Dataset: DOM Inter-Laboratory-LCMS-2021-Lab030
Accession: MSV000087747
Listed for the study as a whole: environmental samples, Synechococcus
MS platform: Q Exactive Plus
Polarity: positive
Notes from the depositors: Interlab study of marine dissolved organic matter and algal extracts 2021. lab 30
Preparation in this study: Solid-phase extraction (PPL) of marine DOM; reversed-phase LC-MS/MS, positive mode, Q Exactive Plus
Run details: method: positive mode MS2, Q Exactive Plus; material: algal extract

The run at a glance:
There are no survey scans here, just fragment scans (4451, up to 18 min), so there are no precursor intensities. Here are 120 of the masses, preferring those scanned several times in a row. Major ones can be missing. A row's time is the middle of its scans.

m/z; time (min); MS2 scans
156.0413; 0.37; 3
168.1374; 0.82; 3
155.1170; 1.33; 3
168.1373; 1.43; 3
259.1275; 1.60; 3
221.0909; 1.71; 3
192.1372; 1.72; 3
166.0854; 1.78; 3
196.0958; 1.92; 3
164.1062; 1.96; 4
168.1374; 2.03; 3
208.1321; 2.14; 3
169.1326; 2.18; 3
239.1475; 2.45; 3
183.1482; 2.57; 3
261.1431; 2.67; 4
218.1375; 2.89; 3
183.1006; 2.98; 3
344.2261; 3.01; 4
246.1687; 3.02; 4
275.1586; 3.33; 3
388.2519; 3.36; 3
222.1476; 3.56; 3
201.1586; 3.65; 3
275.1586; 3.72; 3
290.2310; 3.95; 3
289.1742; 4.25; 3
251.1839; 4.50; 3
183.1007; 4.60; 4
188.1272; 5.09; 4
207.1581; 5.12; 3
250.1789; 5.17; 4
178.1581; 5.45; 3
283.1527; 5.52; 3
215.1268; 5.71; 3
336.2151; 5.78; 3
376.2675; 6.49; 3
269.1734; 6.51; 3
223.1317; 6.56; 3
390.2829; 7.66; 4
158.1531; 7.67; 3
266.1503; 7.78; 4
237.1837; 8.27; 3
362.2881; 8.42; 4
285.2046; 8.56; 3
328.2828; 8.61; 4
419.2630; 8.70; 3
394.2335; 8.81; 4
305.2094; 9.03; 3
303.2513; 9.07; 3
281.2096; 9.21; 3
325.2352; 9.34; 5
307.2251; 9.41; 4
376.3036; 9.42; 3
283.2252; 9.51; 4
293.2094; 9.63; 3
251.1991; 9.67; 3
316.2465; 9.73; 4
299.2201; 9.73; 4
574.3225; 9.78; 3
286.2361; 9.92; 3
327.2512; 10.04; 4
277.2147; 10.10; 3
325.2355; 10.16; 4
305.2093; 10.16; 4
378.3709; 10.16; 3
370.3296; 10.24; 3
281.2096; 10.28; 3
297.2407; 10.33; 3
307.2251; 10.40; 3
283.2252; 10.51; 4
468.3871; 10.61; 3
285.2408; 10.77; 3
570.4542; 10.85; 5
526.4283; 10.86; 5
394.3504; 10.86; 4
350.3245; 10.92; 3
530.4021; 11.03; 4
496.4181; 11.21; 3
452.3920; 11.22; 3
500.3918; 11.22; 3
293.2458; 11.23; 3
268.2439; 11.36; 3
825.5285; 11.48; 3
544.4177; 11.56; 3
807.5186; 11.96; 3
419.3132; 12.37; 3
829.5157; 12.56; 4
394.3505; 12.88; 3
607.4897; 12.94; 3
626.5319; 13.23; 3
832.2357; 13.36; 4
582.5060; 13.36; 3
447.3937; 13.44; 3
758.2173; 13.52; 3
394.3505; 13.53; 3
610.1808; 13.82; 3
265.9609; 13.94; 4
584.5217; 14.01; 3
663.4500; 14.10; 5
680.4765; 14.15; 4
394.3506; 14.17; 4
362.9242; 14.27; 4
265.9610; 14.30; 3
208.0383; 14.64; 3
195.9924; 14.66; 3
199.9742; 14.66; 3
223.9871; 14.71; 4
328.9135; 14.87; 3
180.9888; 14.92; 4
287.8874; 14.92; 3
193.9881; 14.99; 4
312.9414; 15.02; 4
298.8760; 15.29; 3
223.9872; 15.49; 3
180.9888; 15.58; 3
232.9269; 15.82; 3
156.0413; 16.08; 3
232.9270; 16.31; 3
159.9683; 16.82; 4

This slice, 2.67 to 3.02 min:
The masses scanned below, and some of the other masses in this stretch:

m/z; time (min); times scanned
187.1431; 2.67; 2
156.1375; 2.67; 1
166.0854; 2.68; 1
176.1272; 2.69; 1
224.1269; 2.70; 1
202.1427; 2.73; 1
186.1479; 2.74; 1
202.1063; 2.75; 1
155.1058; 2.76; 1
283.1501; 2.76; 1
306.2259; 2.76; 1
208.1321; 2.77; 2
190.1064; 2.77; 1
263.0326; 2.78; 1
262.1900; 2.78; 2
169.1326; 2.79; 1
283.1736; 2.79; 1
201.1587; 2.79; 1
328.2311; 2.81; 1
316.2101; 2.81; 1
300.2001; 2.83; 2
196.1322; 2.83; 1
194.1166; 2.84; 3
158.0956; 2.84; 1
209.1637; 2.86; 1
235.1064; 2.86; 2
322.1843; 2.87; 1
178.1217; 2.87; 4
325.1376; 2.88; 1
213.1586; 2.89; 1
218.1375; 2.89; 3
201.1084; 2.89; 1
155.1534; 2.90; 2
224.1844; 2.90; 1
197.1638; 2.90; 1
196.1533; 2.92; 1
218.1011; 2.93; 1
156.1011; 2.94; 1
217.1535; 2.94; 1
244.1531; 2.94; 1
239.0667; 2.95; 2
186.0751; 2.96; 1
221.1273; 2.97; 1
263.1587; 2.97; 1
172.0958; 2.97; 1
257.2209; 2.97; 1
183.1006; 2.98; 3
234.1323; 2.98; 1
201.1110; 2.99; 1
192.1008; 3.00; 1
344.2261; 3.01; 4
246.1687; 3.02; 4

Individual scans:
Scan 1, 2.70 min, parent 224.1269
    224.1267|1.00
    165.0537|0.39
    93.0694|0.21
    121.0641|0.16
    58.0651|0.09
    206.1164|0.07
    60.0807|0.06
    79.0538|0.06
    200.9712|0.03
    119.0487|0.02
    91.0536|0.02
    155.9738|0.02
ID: Ion formula C12H18NO3+; adduct and structure open. Confidence 1.00.
Peak assignments:
m/z 58.0651 C3H8N+
m/z 60.0807 C3H10N+
m/z 79.0538 C6H7+
m/z 91.0536 C7H7+
m/z 93.0694 C7H9+
m/z 119.0487 C8H7O+
m/z 121.0641 C8H9O+
m/z 165.0537 C9H9O3+ (C3H9N lost)
m/z 206.1164 C12H16NO2+ (H2O lost)
m/z 224.1267 C12H18NO3+ precursor

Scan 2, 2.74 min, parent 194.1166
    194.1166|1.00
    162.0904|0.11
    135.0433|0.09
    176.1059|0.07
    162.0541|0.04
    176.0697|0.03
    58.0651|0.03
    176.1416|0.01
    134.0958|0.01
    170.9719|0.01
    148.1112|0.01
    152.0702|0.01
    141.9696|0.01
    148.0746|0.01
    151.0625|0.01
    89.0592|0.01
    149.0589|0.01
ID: C11H16NO2+; most likely C11H15NO2 as [M+H]+. No structure assigned. Confidence 0.76.
Peak assignments:
m/z 58.0651 C3H8N+
m/z 134.0958 C9H12N+ (C2H4O2 lost)
m/z 135.0433 C8H7O2+ (C3H9N lost)
m/z 148.0746 C9H10NO+ (C2H6O lost)
m/z 148.1112 C10H14N+ (CH2O2 lost)
m/z 149.0589 C9H9O2+ (C2H7N lost)
m/z 152.0702 C8H10NO2+ (C3H6 lost)
m/z 162.0904 C10H12NO+ (CH4O lost)
m/z 176.1059 C11H14NO+ (H2O lost)
m/z 194.1166 C11H16NO2+ precursor

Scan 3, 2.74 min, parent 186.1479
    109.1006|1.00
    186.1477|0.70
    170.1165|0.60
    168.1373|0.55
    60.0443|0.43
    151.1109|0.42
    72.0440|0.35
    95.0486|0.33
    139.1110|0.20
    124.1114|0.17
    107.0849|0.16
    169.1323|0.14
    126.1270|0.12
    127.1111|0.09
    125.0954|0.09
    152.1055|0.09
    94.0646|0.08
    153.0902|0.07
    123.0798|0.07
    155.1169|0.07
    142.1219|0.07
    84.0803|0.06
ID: Ion formula C10H20NO2+; adduct and structure open. Confidence 1.00.
Peak assignments:
m/z 60.0443 C2H6NO+
m/z 72.0440 C3H6NO+
m/z 84.0803 C5H10N+
m/z 94.0646 C6H8N+
m/z 95.0486 C6H7O+
m/z 107.0849 C8H11+
m/z 109.1006 C8H13+ (C2H7NO2 lost)
m/z 123.0798 C8H11O+
m/z 124.1114 C8H14N+ (C2H6O2 lost)
m/z 125.0954 C8H13O+ (C2H7NO lost)
m/z 126.1270 C8H16N+ (C2H4O2 lost)
m/z 127.1111 C8H15O+ (C2H5NO lost)
m/z 139.1110 C9H15O+ (CH5NO lost)
m/z 142.1219 C8H16NO+ (C2H4O lost)
m/z 151.1109 C10H15O+ (H2O + NH3 lost)
m/z 152.1055 C9H14NO+
m/z 168.1373 C10H18NO+ (H2O lost)
m/z 170.1165 C9H16NO2+ (CH4 lost)
m/z 186.1477 C10H20NO2+ precursor

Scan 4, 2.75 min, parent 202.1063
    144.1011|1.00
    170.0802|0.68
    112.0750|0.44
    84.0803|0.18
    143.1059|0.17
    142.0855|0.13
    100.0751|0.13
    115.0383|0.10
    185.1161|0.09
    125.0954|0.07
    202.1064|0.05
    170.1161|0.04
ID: C9H16NO4+; most likely C9H15NO4 as [M+H]+. No structure assigned. Confidence 0.95.
Peak assignments:
m/z 84.0803 C5H10N+
m/z 100.0751 C5H10NO+
m/z 112.0750 C6H10NO+ (C3H6O3 lost)
m/z 115.0383 C5H7O3+ (C4H9NO lost)
m/z 125.0954 C8H13O+ (CH3NO3 lost)
m/z 142.0855 C7H12NO2+ (C2H4O2 lost)
m/z 143.1059 C8H15O2+ (CHNO2 lost)
m/z 144.1011 C7H14NO2+ (C2H2O2 lost)
m/z 170.0802 C8H12NO3+ (CH4O lost)
m/z 202.1064 C9H16NO4+ precursor

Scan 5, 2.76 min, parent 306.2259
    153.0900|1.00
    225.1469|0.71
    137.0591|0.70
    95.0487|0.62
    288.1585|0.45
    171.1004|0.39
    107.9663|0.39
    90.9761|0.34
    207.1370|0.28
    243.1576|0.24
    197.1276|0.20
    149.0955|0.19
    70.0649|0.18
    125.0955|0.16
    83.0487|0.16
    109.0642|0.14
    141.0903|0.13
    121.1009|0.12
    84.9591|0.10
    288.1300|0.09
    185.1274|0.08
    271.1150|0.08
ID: Ion formula probably C15H32NO5+. The call may need more than this one scan. Confidence 0.59.
Peak assignments:
m/z 83.0487 C5H7O+
m/z 95.0487 C6H7O+
m/z 109.0642 C7H9O+
m/z 121.1009 C9H13+
m/z 125.0955 C8H13O+
m/z 137.0591 C8H9O2+
m/z 141.0903 C8H13O2+
m/z 149.0955 C10H13O+
m/z 153.0900 C9H13O2+
m/z 207.1370 C13H19O2+
m/z 225.1469 C13H21O3+
m/z 243.1576 C13H23O4+

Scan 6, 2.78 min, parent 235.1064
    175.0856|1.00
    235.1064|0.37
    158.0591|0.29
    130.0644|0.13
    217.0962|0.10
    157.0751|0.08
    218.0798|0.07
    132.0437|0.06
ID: C12H15N2O3+; most likely C12H14N2O3 as [M+H]+. No structure assigned. Confidence 0.93.
Peak assignments:
m/z 130.0644 C9H8N+
m/z 132.0437 C8H6NO+
m/z 157.0751 C10H9N2+ (C2H6O3 lost)
m/z 158.0591 C10H8NO+ (C2H7NO2 lost)
m/z 175.0856 C10H11N2O+ (C2H4O2 lost)
m/z 217.0962 C12H13N2O2+ (H2O lost)
m/z 218.0798 C12H12NO3+ (NH3 lost)
m/z 235.1064 C12H15N2O3+ precursor
Candidates for C12H14N2O3 [M+H]+, with the chance of each:
COC(=O)C(N)CC1C(=O)Nc2ccccc21 (in silico) (0.15)
COC(=O)CC1c2ccccc2NC(=O)C1N (0.05)
COC(=O)C1CC2c3ccccc3NOC2N1 (0.05)
COC(=O)C1CC2(O)c3ccccc3NC2N1 (0.05)
none of these (0.70)

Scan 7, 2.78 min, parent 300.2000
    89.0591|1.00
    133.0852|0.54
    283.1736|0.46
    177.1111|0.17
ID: [M+NH4]+ of C12H26O7: Hexaethylene glycol, OCCOCCOCCOCCOCCOCCO. Confidence 0.95. Class: Organooxygen compounds.
Peak assignments:
m/z 89.0591 C4H9O2+ from *CCOCCO
m/z 133.0852 C6H13O3+ from *CCOCCOCCO
m/z 283.1736 C12H27O7+ (NH3 lost)
Candidates for C12H26O7 [M+NH4]+, with the chance of each:
Hexaethylene glycol, OCCOCCOCCOCCOCCOCCO (0.95)
none of these (0.05)

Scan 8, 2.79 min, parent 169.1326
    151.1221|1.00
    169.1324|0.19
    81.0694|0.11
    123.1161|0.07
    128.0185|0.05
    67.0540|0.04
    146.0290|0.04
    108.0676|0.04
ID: Ion formula C9H17N2O+; adduct and structure open. Confidence 0.99.
Peak assignments:
m/z 67.0540 C5H7+
m/z 81.0694 C6H9+ (C3H8N2O lost)
m/z 151.1221 C9H15N2+ (H2O lost)
m/z 169.1324 C9H17N2O+ precursor

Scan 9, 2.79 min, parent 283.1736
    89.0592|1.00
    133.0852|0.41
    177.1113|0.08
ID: Elutes with scan 7, and the two masses fit one molecule, C12H26O7, as [M+NH4]+ there and [M+H]+ here. [M+H]+ of Hexaethylene glycol (C12H26O7); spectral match. OCCOCCOCCOCCOCCOCCO. Class: Organic oxygen compounds / Organooxygen compounds.
Peak assignments:
m/z 89.0592 C4H9O2+ from *CCOCCO
m/z 133.0852 C6H13O3+ from *CCOCCOCCO
m/z 177.1113 C8H17O4+ from *CCOCCOCCOCCO

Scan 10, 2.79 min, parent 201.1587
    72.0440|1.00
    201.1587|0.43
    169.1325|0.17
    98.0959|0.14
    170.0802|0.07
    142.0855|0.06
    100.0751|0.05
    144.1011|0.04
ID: Ion formula C10H21N2O2+; adduct and structure open. Confidence 0.99.
Peak assignments:
m/z 72.0440 C3H6NO+
m/z 98.0959 C6H12N+
m/z 100.0751 C5H10NO+
m/z 142.0855 C7H12NO2+ (C3H9N lost)
m/z 144.1011 C7H14NO2+ (C3H7N lost)
m/z 169.1325 C9H17N2O+ (CH4O lost)
m/z 201.1587 C10H21N2O2+ precursor

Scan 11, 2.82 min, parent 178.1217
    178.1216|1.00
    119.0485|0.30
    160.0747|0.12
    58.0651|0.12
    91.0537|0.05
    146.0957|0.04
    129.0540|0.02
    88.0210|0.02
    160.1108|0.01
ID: Ion formula C11H16NO+; adduct and structure open. Confidence 1.00.
Peak assignments:
m/z 58.0651 C3H8N+
m/z 91.0537 C7H7+ (C4H9NO lost)
m/z 119.0485 C8H7O+ (C3H9N lost)
m/z 146.0957 C10H12N+ (CH4O lost)
m/z 160.1108 C11H14N+ (H2O lost)
m/z 178.1216 C11H16NO+ precursor

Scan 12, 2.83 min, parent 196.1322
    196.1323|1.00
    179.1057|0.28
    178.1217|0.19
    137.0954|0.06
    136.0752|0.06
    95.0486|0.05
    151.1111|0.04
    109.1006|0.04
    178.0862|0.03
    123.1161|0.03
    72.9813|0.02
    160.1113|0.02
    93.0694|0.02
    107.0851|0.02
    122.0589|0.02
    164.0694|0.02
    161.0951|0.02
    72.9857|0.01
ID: Ion formula C11H18NO2+; adduct and structure open. Confidence 0.96.
Peak assignments:
m/z 93.0694 C7H9+
m/z 95.0486 C6H7O+
m/z 107.0851 C8H11+ (C3H7NO2 lost)
m/z 109.1006 C8H13+ (C3H5NO2 lost)
m/z 122.0589 C7H8NO+ (C4H10O lost)
m/z 123.1161 C9H15+ (C2H3NO2 lost)
m/z 136.0752 C8H10NO+ (C3H8O lost)
m/z 137.0954 C9H13O+ (C2H5NO lost)
m/z 151.1111 C10H15O+ (CH3NO lost)
m/z 160.1113 C11H14N+ (2 H2O lost)
m/z 161.0951 C11H13O+ (H2O + NH3 lost)
m/z 178.1217 C11H16NO+ (H2O lost)
m/z 179.1057 C11H15O2+ (NH3 lost)
m/z 196.1323 C11H18NO2+ precursor

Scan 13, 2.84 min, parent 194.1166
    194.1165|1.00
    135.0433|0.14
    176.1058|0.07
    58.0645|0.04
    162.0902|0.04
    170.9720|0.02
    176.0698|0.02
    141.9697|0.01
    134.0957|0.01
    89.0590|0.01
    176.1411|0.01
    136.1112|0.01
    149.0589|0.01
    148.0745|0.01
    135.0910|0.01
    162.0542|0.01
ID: C11H16NO2+; most likely C11H15NO2 as [M+H]+. No structure assigned. Confidence 0.73.
Peak assignments:
m/z 58.0645 C3H8N+
m/z 134.0957 C9H12N+ (C2H4O2 lost)
m/z 135.0433 C8H7O2+ (C3H9N lost)
m/z 136.1112 C9H14N+ (C2H2O2 lost)
m/z 148.0745 C9H10NO+ (C2H6O lost)
m/z 149.0589 C9H9O2+ (C2H7N lost)
m/z 162.0902 C10H12NO+ (CH4O lost)
m/z 176.1058 C11H14NO+ (H2O lost)
m/z 194.1165 C11H16NO2+ precursor

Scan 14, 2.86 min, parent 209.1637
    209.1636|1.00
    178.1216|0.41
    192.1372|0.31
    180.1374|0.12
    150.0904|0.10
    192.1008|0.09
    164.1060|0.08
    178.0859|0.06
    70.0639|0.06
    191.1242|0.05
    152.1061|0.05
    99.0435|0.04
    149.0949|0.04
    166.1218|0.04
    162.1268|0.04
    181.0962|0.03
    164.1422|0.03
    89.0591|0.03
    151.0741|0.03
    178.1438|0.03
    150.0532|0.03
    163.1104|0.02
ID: Ion formula C12H21N2O+; adduct and structure open. Confidence 0.99.
Peak assignments:
m/z 70.0639 C4H8N+
m/z 149.0949 C10H13O+ (C2H8N2 lost)
m/z 150.0904 C9H12NO+ (C3H9N lost)
m/z 152.1061 C9H14NO+ (C3H7N lost)
m/z 162.1268 C11H16N+ (CH5NO lost)
m/z 163.1104 C11H15O+ (CH6N2 lost)
m/z 164.1060 C10H14NO+ (C2H7N lost)
m/z 164.1422 C11H18N+ (CH3NO lost)
m/z 166.1218 C10H16NO+ (C2H5N lost)
m/z 178.1216 C11H16NO+ (CH5N lost)
m/z 180.1374 C11H18NO+ (CH3N lost)
m/z 192.1372 C12H18NO+ (NH3 lost)
m/z 209.1636 C12H21N2O+ precursor

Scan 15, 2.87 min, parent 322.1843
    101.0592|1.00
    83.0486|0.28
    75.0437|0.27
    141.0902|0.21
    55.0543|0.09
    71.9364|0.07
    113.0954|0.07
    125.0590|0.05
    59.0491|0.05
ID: C14H28NO7+; most likely C14H24O7 as [M+NH4]+. No structure assigned. Confidence 0.97.
Peak assignments:
m/z 55.0543 C4H7+
m/z 59.0491 C3H7O+
m/z 75.0437 C3H7O2+
m/z 83.0486 C5H7O+
m/z 101.0592 C5H9O2+
m/z 113.0954 C7H13O+
m/z 125.0590 C7H9O2+
m/z 141.0902 C8H13O2+

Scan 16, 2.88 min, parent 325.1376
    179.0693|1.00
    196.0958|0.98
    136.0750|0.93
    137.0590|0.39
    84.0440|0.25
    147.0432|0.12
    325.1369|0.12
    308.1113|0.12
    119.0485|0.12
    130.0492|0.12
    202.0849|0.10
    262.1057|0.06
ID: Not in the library, but it fragments like Glutamyltyrosine (NC(CCC(=O)NC(Cc1ccc(O)cc1)C(=O)O)C(=O)O) offset by +14.0157 = +CH2. Ion C15H21N2O6+, neutral C15H20N2O6. Likely change: one more CH2 (methylated form or homolog).
Peak assignments:
m/z 84.0440 C4H6NO+
m/z 119.0485 C8H7O+
m/z 130.0492 C5H8NO3+
m/z 136.0750 C8H10NO+
m/z 137.0590 C8H9O2+
m/z 147.0432 C9H7O2+
m/z 179.0693 C10H11O3+
m/z 196.0958 C10H14NO3+
m/z 202.0849 C12H12NO2+
m/z 262.1057 C14H16NO4+ (CH5NO2 lost)
m/z 308.1113 C15H18NO6+ (NH3 lost)
m/z 325.1369 C15H21N2O6+ precursor

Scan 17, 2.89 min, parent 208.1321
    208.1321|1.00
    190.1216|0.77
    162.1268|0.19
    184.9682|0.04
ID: Ion formula C12H18NO2+; adduct and structure open. Confidence 1.00.
Peak assignments:
m/z 162.1268 C11H16N+ (CH2O2 lost)
m/z 190.1216 C12H16NO+ (H2O lost)
m/z 208.1321 C12H18NO2+ precursor

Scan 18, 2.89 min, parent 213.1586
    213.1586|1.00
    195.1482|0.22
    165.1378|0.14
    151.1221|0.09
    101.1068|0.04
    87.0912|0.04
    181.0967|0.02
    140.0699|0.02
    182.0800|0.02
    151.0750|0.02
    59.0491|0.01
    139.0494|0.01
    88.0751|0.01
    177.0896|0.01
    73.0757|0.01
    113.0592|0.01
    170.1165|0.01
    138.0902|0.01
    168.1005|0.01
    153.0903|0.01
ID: Ion formula C11H21N2O2+; adduct and structure open. Confidence 0.97.
Peak assignments:
m/z 59.0491 C3H7O+
m/z 73.0757 C3H9N2+
m/z 87.0912 C4H11N2+
m/z 88.0751 C4H10NO+
m/z 101.1068 C5H13N2+
m/z 113.0592 C6H9O2+
m/z 138.0902 C8H12NO+ (C3H9NO lost)
m/z 140.0699 C7H10NO2+ (C4H11N lost)
m/z 151.1221 C9H15N2+ (C2H6O2 lost)
m/z 153.0903 C9H13O2+ (C2H8N2 lost)
m/z 165.1378 C10H17N2+ (CH4O2 lost)
m/z 168.1005 C9H14NO2+ (C2H7N lost)
m/z 170.1165 C9H16NO2+ (C2H5N lost)
m/z 195.1482 C11H19N2O+ (H2O lost)
m/z 213.1586 C11H21N2O2+ precursor

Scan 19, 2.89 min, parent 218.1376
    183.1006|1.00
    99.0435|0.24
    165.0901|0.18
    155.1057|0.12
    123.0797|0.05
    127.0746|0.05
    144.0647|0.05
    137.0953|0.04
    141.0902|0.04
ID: Ion formula C10H20NO4+; adduct and structure open. Confidence 1.00.
Peak assignments:
m/z 99.0435 C5H7O2+
m/z 123.0797 C8H11O+
m/z 127.0746 C7H11O2+ (C3H9NO2 lost)
m/z 137.0953 C9H13O+
m/z 141.0902 C8H13O2+ (C2H7NO2 lost)
m/z 155.1057 C9H15O2+ (CH5NO2 lost)
m/z 165.0901 C10H13O2+ (2 H2O + NH3 lost)
m/z 183.1006 C10H15O3+ (H2O + NH3 lost)

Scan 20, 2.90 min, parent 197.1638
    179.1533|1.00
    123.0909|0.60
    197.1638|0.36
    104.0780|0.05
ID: Ion formula C11H21N2O+; adduct and structure open. Confidence 1.00.
Peak assignments:
m/z 123.0909 C7H11N2+ (C4H10O lost)
m/z 179.1533 C11H19N2+ (H2O lost)
m/z 197.1638 C11H21N2O+ precursor

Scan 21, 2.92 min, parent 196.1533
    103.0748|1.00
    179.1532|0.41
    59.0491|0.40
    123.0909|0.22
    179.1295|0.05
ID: C8H22NO4+; most likely C8H18O4 as [M+NH4]+. No structure assigned. Confidence 0.99. Class: Organooxygen compounds.
Peak assignments:
m/z 59.0491 C3H7O+
m/z 103.0748 C5H11O2+
Candidates for C8H18O4 [M+NH4]+, with the chance of each:
2-(2-(2-ethoxyethoxy)ethoxy)ethanol, COCCOCCOCCOC (0.12)
1-[2-(2-hydroxypropoxy)ethoxy]propan-2-ol, CC(O)COCCOCC(C)O (0.07)
none of these (0.81)

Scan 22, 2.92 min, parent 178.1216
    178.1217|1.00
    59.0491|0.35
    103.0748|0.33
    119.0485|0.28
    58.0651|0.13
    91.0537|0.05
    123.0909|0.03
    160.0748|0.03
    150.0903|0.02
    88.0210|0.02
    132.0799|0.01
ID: Ion formula C11H16NO+; adduct and structure open. Confidence 0.97.
Peak assignments:
m/z 58.0651 C3H8N+
m/z 59.0491 C3H7O+
m/z 91.0537 C7H7+ (C4H9NO lost)
m/z 119.0485 C8H7O+ (C3H9N lost)
m/z 132.0799 C9H10N+ (C2H6O lost)
m/z 150.0903 C9H12NO+ (C2H4 lost)
m/z 178.1217 C11H16NO+ precursor
Candidates for C11H16NO [M]+, with the chance of each:
trimethyl(phenacyl)azanium, C[N+](C)(C)CC(=O)c1ccccc1 (0.35)
none of these (0.65)

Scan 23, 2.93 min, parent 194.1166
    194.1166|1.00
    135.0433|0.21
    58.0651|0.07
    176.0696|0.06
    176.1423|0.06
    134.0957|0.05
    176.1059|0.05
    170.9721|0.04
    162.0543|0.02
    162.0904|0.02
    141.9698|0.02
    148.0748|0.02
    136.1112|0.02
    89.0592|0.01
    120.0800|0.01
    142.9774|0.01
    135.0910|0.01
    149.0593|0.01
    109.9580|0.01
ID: C11H16NO2+; most likely C11H15NO2 as [M+H]+. No structure assigned. Confidence 0.93.
Peak assignments:
m/z 58.0651 C3H8N+
m/z 120.0800 C8H10N+ (C3H6O2 lost)
m/z 134.0957 C9H12N+ (C2H4O2 lost)
m/z 135.0433 C8H7O2+ (C3H9N lost)
m/z 136.1112 C9H14N+ (C2H2O2 lost)
m/z 148.0748 C9H10NO+ (C2H6O lost)
m/z 149.0593 C9H9O2+ (C2H7N lost)
m/z 162.0904 C10H12NO+ (CH4O lost)
m/z 176.1059 C11H14NO+ (H2O lost)
m/z 194.1166 C11H16NO2+ precursor

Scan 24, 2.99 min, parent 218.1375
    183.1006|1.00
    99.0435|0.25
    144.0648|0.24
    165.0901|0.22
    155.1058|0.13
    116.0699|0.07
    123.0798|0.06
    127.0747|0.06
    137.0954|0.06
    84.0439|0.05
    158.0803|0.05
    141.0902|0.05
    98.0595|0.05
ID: Ion formula C10H20NO4+; adduct and structure open. Confidence 1.00.
Peak assignments:
m/z 99.0435 C5H7O2+
m/z 123.0798 C8H11O+
m/z 127.0747 C7H11O2+ (C3H9NO2 lost)
m/z 137.0954 C9H13O+
m/z 141.0902 C8H13O2+ (C2H7NO2 lost)
m/z 155.1058 C9H15O2+ (CH5NO2 lost)
m/z 158.0803 C7H12NO3+ (C3H8O lost)
m/z 165.0901 C10H13O2+ (2 H2O + NH3 lost)
m/z 183.1006 C10H15O3+ (H2O + NH3 lost)

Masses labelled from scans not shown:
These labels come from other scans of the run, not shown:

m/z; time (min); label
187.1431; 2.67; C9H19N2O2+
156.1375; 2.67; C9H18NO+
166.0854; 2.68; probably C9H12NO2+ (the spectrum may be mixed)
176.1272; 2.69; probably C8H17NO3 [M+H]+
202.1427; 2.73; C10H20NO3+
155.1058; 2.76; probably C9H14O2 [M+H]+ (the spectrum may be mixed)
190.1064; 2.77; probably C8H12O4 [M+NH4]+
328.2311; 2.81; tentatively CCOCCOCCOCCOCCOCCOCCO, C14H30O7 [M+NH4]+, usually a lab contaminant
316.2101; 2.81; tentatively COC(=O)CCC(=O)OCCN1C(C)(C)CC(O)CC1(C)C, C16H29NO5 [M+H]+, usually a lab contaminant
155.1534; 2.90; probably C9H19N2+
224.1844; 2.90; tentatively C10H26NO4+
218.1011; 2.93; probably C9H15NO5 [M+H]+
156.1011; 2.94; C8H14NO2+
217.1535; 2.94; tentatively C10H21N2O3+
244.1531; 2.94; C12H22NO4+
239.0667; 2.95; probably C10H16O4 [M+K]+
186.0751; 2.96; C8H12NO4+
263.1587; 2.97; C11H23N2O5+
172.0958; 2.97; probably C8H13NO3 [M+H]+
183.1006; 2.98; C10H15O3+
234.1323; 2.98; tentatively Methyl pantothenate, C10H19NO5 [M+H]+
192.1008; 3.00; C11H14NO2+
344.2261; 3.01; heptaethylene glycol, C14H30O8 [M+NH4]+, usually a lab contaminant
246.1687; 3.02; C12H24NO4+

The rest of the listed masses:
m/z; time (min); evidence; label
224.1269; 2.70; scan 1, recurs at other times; C12H18NO3+ (perhaps background, or a peak's tail)
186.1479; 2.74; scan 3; C10H20NO2+
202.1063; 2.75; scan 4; probably C9H15NO4 [M+H]+
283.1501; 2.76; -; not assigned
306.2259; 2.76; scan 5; tentatively C15H32NO5+
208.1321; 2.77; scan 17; C12H18NO2+
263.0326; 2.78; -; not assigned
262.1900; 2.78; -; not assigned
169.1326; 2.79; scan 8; C9H17N2O+
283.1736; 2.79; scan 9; putatively Hexaethylene glycol, C12H26O7 [M+H]+, usually a lab contaminant
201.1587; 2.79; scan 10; C10H21N2O2+
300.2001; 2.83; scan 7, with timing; probably [M+NH4]+ of the molecule that gives 283.1736 (putatively Hexaethylene glycol), usually a lab contaminant
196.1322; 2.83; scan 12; C11H18NO2+
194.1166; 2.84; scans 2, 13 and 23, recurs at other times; probably C11H15NO2 [M+H]+ (perhaps background, or a peak's tail)
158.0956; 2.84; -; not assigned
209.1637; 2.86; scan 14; C12H21N2O+
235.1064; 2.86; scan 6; probably C12H14N2O3 [M+H]+
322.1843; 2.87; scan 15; probably C14H24O7 [M+NH4]+
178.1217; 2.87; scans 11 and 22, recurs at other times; C11H16NO+ (perhaps background, or a peak's tail)
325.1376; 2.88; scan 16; C15H21N2O6+
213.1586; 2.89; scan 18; C11H21N2O2+
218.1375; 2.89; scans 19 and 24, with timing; probably [M+NH4]+ of the molecule that gives 239.0667 (C10H16O4)
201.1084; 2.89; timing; probably [M+Na]+ of the molecule that gives 196.1533 (C8H18O4)
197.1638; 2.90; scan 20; C11H21N2O+
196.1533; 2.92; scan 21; probably C8H18O4 [M+NH4]+
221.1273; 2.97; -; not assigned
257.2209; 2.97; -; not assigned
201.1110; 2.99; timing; probably [M+H]+ of the molecule that gives 239.0667 (C10H16O4)

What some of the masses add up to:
- At 2.79 min, 2 masses probably come from one molecule, putatively Hexaethylene glycol (C12H26O7), usually a lab contaminant: 283.1736 [M+H]+ and 300.2001 [M+NH4]+.
- At 2.92 min, 2 masses probably come from one molecule, C8H18O4: 196.1533 [M+NH4]+ and 201.1084 [M+Na]+.
- At 2.95 min, 3 masses probably come from one molecule, C10H16O4: 239.0667 [M+K]+, 201.1110 [M+H]+ and 218.1375 [M+NH4]+.